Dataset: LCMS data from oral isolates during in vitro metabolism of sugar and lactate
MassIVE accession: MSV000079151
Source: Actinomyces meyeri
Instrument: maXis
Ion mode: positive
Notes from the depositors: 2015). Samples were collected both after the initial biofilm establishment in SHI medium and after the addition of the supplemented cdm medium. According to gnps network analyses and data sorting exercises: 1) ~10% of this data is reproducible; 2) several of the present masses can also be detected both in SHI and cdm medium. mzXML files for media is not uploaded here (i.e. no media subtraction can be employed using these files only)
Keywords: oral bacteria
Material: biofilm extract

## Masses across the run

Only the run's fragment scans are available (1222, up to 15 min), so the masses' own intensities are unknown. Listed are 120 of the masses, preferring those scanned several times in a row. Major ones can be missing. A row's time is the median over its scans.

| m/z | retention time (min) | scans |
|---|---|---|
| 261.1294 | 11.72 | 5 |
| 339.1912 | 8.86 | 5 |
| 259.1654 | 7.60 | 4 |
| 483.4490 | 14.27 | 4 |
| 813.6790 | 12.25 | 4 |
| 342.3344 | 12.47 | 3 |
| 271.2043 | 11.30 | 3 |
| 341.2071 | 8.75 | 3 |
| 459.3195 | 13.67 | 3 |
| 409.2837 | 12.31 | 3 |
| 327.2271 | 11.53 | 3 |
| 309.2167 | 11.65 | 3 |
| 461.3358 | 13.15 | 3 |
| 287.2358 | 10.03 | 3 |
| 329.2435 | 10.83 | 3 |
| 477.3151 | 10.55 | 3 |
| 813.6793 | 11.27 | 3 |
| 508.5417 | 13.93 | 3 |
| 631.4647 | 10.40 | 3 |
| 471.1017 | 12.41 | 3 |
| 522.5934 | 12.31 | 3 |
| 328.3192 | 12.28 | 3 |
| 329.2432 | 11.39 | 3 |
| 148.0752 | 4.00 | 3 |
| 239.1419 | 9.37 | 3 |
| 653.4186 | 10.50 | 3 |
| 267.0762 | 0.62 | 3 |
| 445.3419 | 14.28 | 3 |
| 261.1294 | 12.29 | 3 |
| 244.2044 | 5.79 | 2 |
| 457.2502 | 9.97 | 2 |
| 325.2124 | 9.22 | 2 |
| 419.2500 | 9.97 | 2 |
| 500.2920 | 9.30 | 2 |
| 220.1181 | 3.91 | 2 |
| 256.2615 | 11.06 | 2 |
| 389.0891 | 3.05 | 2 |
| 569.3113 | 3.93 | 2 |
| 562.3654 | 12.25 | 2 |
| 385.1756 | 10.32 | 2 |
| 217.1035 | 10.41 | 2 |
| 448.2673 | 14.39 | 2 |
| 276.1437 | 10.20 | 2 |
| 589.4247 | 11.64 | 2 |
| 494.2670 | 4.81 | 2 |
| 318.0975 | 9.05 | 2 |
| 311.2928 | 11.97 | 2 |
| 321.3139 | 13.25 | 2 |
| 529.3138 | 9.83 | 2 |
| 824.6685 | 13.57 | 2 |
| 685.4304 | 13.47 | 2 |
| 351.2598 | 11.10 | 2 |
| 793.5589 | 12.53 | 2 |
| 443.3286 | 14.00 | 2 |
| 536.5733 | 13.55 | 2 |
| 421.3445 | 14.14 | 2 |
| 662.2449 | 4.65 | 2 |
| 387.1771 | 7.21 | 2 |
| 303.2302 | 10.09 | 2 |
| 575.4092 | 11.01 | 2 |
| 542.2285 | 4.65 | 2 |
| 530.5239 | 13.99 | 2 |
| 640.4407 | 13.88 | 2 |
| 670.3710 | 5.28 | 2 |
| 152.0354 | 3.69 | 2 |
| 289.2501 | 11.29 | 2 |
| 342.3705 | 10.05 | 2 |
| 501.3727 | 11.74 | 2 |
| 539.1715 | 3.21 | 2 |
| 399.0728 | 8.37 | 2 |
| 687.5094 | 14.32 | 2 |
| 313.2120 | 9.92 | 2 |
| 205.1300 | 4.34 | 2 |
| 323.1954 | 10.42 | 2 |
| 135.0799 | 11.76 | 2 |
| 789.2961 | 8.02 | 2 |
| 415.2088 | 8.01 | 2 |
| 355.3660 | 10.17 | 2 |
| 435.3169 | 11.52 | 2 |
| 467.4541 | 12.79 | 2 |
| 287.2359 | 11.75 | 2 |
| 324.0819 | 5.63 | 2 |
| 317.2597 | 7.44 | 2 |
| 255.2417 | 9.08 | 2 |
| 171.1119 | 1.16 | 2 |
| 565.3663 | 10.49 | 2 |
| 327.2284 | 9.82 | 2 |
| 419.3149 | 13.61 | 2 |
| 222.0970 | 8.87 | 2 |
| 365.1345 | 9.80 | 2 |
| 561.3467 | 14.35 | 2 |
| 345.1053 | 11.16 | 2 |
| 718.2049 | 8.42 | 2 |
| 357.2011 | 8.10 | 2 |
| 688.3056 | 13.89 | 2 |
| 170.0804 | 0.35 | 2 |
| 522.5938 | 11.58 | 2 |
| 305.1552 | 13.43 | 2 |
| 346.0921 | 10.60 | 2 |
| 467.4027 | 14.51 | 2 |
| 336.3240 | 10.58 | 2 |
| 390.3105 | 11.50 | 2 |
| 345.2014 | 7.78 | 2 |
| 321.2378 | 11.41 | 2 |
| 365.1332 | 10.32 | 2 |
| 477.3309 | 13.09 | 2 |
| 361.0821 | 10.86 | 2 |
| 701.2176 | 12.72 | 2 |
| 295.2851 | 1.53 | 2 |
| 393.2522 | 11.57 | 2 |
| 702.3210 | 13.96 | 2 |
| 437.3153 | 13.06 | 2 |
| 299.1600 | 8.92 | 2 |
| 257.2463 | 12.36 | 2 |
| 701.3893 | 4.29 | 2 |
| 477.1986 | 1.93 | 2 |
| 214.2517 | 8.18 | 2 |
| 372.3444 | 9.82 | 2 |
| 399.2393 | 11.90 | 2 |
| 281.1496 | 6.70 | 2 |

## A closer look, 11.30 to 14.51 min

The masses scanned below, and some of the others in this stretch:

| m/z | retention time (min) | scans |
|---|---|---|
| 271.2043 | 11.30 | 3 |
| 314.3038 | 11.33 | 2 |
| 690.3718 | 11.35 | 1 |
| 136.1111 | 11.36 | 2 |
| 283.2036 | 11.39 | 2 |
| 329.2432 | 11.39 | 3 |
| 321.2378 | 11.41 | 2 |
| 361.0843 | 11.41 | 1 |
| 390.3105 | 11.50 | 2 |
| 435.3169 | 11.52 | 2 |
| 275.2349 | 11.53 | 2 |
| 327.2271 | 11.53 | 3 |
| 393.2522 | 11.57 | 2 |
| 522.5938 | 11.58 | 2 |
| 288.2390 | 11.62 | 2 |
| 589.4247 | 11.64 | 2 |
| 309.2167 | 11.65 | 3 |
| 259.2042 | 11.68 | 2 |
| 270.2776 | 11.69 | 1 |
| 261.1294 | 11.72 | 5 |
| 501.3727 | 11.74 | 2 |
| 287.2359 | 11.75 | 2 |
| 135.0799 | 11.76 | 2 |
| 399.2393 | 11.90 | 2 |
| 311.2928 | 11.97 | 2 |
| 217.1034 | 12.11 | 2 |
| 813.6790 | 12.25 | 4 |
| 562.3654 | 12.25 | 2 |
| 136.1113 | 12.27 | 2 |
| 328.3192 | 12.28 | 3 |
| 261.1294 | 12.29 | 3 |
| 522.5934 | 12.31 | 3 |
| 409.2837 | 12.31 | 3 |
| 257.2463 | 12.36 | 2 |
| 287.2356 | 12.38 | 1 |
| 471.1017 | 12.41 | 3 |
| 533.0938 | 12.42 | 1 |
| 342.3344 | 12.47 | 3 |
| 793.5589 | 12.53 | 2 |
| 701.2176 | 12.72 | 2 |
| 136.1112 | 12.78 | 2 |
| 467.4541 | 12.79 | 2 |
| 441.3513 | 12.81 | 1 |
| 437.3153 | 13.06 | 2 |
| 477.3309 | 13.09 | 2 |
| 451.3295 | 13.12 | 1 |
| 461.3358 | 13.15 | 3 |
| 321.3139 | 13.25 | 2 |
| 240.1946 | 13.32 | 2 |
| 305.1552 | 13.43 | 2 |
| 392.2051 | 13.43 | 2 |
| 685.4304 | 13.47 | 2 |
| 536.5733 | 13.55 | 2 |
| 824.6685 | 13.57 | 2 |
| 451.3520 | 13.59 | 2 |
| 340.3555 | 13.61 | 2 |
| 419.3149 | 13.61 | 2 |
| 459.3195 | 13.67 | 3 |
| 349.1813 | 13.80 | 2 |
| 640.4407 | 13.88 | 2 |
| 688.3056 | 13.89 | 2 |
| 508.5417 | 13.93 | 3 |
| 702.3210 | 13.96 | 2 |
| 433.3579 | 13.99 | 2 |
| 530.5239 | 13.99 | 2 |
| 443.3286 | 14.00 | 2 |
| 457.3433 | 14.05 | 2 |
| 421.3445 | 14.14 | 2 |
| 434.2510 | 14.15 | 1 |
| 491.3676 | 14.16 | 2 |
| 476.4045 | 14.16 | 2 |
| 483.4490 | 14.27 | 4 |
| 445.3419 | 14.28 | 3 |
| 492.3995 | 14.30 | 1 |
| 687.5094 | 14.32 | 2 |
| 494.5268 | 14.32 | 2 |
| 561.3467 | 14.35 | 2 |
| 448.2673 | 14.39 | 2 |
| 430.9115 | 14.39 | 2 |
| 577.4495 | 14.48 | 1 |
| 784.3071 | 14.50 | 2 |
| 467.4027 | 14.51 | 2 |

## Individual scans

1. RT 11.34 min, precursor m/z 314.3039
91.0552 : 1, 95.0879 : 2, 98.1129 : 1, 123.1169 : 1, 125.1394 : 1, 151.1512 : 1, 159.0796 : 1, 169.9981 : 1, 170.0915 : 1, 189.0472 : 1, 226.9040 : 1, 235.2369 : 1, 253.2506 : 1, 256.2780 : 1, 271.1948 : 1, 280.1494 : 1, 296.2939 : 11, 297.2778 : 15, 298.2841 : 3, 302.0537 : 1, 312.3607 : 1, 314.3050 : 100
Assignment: Ion C19H40NO2+, likely [M+H]+ of C19H39NO2; structure open.
Assigned peaks: 314.3050 C19H40NO2+ precursor; 297.2778 C19H37O2+ (NH3 lost); 296.2939 C19H38NO+ (H2O lost); 253.2506 C17H33O+ (C2H7NO lost); 123.1169 C9H15+; 91.0552 C7H7+

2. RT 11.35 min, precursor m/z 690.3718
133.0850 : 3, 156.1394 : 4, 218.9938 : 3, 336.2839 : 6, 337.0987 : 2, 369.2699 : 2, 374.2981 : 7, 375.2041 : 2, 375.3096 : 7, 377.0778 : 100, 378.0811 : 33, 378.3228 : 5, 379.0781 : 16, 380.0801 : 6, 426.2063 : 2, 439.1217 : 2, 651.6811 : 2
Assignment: Ranked ion formulas (unconfirmed): C33H56NO14+ 0.30. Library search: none.

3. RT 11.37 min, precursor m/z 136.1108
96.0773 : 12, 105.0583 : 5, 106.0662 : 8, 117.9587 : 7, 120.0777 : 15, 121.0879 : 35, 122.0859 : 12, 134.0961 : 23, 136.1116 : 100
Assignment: The ion is C9H14N+.

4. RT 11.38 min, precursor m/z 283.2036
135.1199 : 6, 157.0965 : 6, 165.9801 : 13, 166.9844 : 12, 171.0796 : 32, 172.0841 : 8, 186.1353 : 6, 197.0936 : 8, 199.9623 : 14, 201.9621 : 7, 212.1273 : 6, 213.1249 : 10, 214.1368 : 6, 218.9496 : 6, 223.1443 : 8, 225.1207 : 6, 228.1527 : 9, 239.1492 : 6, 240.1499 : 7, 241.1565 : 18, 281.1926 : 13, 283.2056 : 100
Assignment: Ion formula probably C20H27O+. This scan alone may not settle the call.

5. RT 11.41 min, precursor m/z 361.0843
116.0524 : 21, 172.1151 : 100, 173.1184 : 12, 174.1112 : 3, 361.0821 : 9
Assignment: Ranked ion formulas (unconfirmed): C15H18N2NaO5S+ 0.08. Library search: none.

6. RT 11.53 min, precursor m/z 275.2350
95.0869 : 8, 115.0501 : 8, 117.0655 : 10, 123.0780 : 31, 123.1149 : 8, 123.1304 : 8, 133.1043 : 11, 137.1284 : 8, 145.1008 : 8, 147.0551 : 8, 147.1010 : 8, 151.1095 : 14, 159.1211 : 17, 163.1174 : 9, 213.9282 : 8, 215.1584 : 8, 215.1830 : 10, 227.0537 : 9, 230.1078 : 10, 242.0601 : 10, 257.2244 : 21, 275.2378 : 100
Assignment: Precursor loses H2O to 257.2244. Small ions: 95.0869 C7H11+. No confident formula. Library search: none.

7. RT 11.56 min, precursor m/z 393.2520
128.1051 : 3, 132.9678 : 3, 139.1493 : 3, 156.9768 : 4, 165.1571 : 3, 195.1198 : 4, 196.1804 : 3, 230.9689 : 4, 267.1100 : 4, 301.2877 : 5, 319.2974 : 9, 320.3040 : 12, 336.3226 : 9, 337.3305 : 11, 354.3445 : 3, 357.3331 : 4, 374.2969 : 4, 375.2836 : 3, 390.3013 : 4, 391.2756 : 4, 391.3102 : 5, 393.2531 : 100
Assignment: Small ions: 139.1493 C10H19+. No confident formula. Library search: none.

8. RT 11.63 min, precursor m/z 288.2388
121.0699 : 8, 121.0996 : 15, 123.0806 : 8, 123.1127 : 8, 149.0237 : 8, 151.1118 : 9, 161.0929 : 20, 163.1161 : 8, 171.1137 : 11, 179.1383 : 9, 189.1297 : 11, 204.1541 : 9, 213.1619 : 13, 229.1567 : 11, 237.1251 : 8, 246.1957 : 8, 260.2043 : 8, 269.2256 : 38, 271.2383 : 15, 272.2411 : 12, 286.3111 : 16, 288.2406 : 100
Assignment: Precursor loses C2H4 to 260.2043. No confident formula. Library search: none.

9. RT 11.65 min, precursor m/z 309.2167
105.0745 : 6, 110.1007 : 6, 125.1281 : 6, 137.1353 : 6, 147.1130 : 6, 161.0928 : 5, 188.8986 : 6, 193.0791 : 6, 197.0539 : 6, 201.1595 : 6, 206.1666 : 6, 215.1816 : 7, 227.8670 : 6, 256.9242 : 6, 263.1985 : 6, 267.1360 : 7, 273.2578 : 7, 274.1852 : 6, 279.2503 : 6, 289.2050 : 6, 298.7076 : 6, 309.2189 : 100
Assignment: Ion formula probably C20H30NaO+. Another ion of the same compound would help confirm this.

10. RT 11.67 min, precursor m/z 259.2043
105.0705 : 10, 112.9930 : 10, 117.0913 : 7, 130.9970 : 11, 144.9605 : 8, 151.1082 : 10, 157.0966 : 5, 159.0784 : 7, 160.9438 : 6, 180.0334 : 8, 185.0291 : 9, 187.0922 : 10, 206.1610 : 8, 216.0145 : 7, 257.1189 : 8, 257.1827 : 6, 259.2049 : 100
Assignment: Ion formula probably C16H28NaO+. Another ion of the same compound would help confirm this.

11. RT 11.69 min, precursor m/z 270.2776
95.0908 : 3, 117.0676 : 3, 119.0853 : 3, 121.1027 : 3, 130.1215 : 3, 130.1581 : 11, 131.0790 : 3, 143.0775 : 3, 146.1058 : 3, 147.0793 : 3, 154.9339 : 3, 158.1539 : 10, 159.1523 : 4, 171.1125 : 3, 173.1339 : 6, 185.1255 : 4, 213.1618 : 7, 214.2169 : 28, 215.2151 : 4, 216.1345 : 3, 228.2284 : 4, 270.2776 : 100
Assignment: Precursor loses C3H6 to 228.2284. Small ions: 130.1581 C8H20N+. Ranked ion formulas (unconfirmed): C17H36NO+ 0.10. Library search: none.

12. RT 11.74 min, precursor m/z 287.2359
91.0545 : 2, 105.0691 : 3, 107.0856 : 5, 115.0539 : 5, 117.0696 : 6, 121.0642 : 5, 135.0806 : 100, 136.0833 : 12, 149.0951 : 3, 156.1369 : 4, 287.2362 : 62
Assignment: Ion C20H31O+, likely [M+H]+ of C20H30O; structure open.
Assigned peaks: 287.2362 C20H31O+ precursor; 135.0806 C9H11O+ (C11H20 lost); 121.0642 C8H9O+ (C12H22 lost); 117.0696 C9H9+ (C11H22O lost); 115.0539 C9H7+ (C11H24O lost); 107.0856 C8H11+ (C12H20O lost)

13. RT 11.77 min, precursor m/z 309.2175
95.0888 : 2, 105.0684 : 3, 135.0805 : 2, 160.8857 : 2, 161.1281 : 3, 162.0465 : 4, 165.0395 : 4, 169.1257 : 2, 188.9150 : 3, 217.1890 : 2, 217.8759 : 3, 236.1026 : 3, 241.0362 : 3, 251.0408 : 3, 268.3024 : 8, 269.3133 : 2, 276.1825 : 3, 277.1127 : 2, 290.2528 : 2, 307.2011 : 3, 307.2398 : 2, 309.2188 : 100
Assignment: The ion is C20H30NaO+. Another ion of the same compound would help confirm this.

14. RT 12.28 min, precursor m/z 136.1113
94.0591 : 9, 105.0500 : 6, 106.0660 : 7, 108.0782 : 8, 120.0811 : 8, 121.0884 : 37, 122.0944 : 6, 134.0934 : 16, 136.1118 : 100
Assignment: The ion is C9H14N+.
Assigned peaks: 136.1118 C9H14N+ precursor; 120.0811 C8H10N+ (CH4 lost); 106.0660 C7H8N+ (C2H6 lost)

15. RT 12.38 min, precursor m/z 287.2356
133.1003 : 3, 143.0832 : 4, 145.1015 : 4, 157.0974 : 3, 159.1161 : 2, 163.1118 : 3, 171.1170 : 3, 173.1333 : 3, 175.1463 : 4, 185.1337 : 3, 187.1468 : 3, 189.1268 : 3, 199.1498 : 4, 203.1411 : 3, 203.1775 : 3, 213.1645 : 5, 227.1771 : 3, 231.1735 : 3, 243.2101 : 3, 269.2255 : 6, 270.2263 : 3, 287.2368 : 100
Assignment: The ion is C20H31O+.
Assigned peaks: 287.2368 C20H31O+ precursor; 269.2255 C20H29+ (H2O lost); 243.2101 C18H27+ (C2H4O lost); 231.1735 C16H23O+ (C4H8 lost); 227.1771 C17H23+ (C3H8O lost); 213.1645 C16H21+ (C4H10O lost); 203.1775 C15H23+ (C5H8O lost); 203.1411 C14H19O+ (C6H12 lost); 199.1498 C15H19+ (C5H12O lost); 189.1268 C13H17O+ (C7H14 lost); 187.1468 C14H19+ (C6H12O lost); 185.1337 C14H17+ (C6H14O lost); 175.1463 C13H19+ (C7H12O lost); 173.1333 C13H17+ (C7H14O lost); 171.1170 C13H15+ (C7H16O lost); 163.1118 C11H15O+ (C9H16 lost); 159.1161 C12H15+ (C8H16O lost); 145.1015 C11H13+ (C9H18O lost); 133.1003 C10H13+ (C10H18O lost)

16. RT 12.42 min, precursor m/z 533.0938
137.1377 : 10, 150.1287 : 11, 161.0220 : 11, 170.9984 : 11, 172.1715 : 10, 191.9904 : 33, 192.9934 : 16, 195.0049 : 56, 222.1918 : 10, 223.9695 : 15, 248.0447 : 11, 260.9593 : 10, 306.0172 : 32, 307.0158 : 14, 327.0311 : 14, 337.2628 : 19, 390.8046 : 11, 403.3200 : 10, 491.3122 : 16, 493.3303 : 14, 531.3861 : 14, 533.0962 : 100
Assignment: Small ions: 150.1287 C10H16N+. No confident formula. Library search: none.

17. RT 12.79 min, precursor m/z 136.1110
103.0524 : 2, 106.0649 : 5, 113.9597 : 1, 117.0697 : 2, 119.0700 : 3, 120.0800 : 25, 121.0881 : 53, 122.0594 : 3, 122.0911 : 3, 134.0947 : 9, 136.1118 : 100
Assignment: The ion is C9H14N+.
Assigned peaks: 136.1118 C9H14N+ precursor; 120.0800 C8H10N+ (CH4 lost); 106.0649 C7H8N+ (C2H6 lost)

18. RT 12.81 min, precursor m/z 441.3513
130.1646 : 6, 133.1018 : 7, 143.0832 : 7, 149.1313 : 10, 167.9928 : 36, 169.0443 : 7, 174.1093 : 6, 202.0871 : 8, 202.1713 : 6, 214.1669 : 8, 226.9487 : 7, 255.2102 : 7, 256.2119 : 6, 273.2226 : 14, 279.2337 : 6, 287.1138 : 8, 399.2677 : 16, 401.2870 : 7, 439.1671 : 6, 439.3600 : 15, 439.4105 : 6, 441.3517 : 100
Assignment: No confident formula. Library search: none.

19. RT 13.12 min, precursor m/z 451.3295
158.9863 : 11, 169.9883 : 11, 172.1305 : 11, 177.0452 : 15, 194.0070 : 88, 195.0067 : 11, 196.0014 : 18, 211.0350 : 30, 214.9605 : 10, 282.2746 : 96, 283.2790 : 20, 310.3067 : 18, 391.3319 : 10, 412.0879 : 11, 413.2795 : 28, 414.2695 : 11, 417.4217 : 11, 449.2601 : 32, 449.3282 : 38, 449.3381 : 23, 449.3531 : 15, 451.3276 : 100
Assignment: Precursor loses C2H8NO4P to 310.3067. No confident formula. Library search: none.

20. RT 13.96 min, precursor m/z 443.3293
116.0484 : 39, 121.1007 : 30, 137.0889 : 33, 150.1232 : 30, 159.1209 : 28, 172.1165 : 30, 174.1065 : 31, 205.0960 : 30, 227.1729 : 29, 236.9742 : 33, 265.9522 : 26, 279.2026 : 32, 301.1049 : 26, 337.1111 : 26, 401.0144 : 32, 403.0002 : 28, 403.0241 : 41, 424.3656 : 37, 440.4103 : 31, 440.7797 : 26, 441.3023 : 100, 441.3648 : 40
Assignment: No confident formula. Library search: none.

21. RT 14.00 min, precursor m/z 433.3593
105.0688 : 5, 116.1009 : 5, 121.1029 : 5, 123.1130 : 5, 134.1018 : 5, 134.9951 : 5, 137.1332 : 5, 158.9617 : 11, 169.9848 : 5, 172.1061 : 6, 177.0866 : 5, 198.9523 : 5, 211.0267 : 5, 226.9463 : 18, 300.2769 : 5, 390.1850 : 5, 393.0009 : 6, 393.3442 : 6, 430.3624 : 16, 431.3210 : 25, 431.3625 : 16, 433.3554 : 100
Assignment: Small ions: 137.1332 C10H17+. No confident formula. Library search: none.

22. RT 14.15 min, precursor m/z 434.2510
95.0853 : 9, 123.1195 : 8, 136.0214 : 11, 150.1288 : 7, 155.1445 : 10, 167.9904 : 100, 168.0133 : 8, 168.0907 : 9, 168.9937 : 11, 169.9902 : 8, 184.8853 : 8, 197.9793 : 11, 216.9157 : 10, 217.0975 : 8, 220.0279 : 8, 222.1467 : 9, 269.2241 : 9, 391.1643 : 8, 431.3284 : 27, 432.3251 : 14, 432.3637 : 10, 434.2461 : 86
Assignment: Small ions: 155.1445 C10H19O+, 150.1288 C10H16N+. No confident formula. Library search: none.

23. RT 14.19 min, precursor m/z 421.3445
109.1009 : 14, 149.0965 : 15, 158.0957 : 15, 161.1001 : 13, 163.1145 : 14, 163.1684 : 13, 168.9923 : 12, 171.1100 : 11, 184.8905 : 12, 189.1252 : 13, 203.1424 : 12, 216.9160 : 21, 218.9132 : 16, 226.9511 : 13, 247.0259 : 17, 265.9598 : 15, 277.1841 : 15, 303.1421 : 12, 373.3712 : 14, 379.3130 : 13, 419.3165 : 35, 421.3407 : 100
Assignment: Ion formula probably C30H45O+. This scan alone may not settle the call. Much of the strong signal is not assigned to this ion.

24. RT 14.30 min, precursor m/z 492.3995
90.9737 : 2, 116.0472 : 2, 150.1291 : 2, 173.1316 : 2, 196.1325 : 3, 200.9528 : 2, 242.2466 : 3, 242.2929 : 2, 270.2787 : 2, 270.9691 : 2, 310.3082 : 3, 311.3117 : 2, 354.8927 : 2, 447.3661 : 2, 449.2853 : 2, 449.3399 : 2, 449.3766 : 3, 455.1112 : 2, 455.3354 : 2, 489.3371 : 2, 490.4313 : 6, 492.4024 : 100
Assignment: Small ions: 150.1291 C10H16N+. No confident formula. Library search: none.

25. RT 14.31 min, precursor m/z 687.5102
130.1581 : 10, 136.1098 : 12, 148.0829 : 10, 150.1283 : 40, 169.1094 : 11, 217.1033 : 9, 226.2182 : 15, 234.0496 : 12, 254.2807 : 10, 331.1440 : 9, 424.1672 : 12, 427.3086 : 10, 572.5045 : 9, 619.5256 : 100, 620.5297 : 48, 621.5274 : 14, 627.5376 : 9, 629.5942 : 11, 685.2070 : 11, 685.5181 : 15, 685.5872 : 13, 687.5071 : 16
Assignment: Small ions: 150.1283 C10H16N+, 130.1581 C8H20N+. No confident formula. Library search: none.

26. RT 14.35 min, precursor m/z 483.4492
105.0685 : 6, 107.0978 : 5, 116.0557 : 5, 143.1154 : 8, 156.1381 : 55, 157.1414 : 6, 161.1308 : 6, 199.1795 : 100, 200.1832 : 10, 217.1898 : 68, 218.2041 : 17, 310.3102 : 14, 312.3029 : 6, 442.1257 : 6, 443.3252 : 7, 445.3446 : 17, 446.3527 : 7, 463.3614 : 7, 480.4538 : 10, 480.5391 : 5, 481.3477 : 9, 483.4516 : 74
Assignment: Ion C29H59N2O3+, likely [M+H]+ of C29H58N2O3; structure open. This scan alone may not settle the call.
Assigned peaks: 483.4516 C29H59N2O3+ precursor; 310.3102 C20H40NO+ (C9H19NO2 lost); 217.1898 C11H25N2O2+; 199.1795 C11H23N2O+; 161.1308 C12H17+; 156.1381 C9H18NO+; 105.0685 C8H9+

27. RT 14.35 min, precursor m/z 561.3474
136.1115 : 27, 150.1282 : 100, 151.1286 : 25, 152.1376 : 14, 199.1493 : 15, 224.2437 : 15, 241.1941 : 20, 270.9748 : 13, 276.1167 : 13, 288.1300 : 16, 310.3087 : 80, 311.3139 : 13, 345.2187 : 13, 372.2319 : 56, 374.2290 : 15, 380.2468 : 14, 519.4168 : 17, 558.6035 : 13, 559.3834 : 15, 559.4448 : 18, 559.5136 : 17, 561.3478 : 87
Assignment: Small ions: 150.1282 C10H16N+. No confident formula. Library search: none.

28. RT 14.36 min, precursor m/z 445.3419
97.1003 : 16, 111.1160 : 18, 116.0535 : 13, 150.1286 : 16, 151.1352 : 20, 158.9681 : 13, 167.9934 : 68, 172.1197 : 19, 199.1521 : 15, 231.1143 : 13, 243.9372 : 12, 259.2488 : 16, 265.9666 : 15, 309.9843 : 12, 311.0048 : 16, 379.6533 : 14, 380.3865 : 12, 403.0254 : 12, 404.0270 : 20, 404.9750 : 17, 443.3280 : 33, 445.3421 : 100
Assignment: Small ions: 150.1286 C10H16N+, 111.1160 C8H15+, 97.1003 C7H13+. No confident formula. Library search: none.

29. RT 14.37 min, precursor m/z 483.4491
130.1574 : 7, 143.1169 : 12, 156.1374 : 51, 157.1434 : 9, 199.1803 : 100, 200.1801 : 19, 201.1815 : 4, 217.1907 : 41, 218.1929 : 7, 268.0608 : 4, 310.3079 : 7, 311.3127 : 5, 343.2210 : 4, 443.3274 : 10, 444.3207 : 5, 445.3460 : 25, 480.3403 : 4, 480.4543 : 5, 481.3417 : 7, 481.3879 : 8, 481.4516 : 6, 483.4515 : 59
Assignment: Ion C29H59N2O3+, likely [M+H]+ of C29H58N2O3; structure open. This scan alone may not settle the call.
Assigned peaks: 483.4515 C29H59N2O3+ precursor; 310.3079 C20H40NO+ (C9H19NO2 lost); 217.1907 C11H25N2O2+; 199.1803 C11H23N2O+; 156.1374 C9H18NO+; 143.1169 C7H15N2O+; 130.1574 C8H20N+

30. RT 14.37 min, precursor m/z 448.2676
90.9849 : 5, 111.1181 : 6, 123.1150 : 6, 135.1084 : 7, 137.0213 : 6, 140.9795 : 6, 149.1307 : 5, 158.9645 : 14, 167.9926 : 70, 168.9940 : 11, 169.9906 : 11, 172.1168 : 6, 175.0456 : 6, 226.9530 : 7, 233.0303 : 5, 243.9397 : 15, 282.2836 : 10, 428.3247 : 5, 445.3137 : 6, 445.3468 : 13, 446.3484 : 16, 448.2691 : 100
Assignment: Small ions: 111.1181 C8H15+. No confident formula. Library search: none.

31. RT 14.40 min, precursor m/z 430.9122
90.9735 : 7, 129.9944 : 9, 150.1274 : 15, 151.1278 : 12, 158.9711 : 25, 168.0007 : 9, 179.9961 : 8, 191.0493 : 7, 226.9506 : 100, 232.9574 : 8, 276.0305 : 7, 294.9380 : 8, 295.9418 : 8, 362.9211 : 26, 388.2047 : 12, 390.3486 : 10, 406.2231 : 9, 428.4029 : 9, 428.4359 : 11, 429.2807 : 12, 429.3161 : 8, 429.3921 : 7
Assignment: Reads as salt cluster ion. This scan alone may not settle the call.

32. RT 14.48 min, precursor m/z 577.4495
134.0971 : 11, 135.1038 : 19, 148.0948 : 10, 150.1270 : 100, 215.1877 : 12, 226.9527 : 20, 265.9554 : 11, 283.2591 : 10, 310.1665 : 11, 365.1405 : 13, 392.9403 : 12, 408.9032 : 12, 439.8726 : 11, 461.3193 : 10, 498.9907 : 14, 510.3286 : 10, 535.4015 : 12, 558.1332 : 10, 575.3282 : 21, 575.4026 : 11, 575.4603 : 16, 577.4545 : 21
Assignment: Precursor loses C3H6 to 535.4015. Small ions: 148.0948 C6H14NO3+. No confident formula. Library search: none.

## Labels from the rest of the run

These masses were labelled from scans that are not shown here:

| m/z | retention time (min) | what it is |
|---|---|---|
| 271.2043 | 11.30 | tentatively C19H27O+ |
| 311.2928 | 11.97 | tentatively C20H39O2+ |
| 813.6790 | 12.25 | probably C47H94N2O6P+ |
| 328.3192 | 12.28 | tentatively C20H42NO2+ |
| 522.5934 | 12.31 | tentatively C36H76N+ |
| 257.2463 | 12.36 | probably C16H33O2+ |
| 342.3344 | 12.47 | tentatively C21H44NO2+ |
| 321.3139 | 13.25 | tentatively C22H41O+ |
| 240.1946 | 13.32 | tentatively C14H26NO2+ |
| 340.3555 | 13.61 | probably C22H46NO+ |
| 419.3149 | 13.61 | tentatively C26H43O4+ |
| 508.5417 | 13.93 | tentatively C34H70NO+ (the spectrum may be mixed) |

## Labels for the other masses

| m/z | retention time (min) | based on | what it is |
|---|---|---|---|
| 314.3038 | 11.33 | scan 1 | probably C19H39NO2 [M+H]+ |
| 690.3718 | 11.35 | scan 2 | unlabelled |
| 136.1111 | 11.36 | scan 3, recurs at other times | probably C9H14N+ (perhaps background, or a peak's tail) |
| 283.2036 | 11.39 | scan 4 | tentatively C20H27O+ |
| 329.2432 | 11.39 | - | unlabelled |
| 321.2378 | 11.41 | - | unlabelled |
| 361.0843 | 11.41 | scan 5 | unlabelled |
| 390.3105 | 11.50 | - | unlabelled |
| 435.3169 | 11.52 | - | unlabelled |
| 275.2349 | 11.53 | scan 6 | unlabelled |
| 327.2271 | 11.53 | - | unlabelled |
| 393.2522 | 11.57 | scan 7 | unlabelled |
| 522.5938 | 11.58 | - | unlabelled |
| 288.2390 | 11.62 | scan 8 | unlabelled |
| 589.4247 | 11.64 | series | likely an ethoxylated polymer, one of a series with steps of C2H4O |
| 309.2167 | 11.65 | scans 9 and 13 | tentatively C20H30NaO+ |
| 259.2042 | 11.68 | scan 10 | tentatively C16H28NaO+ |
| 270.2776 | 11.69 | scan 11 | unlabelled |
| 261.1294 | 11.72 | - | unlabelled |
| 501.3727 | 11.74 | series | likely an ethoxylated polymer, one of a series with steps of C2H4O |
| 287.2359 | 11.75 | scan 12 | probably C20H30O [M+H]+ |
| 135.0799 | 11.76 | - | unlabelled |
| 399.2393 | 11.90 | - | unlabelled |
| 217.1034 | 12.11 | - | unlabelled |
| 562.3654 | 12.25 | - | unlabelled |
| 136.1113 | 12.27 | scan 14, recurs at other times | C9H14N+ (perhaps background, or a peak's tail) |
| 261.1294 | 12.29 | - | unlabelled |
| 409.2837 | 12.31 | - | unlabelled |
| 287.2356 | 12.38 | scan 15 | C20H31O+ |
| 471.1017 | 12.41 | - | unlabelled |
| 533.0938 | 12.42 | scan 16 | unlabelled |
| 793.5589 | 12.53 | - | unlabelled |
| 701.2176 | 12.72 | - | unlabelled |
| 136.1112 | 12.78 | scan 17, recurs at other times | C9H14N+ (perhaps background, or a peak's tail) |
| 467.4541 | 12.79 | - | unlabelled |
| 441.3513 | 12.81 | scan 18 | unlabelled |
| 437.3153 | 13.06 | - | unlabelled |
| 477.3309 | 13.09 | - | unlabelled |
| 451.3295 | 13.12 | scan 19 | unlabelled |
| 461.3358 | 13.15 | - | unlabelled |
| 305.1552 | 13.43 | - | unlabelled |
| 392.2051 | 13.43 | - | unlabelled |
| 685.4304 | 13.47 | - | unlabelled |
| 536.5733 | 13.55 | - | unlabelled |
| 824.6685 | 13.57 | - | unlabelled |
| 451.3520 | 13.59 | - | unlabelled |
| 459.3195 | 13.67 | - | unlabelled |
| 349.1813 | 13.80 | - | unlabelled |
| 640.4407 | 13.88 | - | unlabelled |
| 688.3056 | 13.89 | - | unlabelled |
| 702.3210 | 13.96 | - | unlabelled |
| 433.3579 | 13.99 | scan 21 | unlabelled |
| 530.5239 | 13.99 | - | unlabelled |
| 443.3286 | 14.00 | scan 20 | unlabelled |
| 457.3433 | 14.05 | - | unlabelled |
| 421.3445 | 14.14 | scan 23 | tentatively C30H45O+ (the spectrum may be mixed) |
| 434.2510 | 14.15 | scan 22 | unlabelled |
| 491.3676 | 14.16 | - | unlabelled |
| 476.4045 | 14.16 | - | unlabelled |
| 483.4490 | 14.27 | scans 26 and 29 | probably C29H58N2O3 [M+H]+ |
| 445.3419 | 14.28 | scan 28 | unlabelled |
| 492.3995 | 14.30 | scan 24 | unlabelled |
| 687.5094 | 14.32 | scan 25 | unlabelled |
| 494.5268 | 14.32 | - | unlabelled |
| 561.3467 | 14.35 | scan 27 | unlabelled |
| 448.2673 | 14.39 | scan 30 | unlabelled |
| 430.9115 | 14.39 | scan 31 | probably a salt cluster ion |
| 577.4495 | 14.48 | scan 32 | unlabelled |
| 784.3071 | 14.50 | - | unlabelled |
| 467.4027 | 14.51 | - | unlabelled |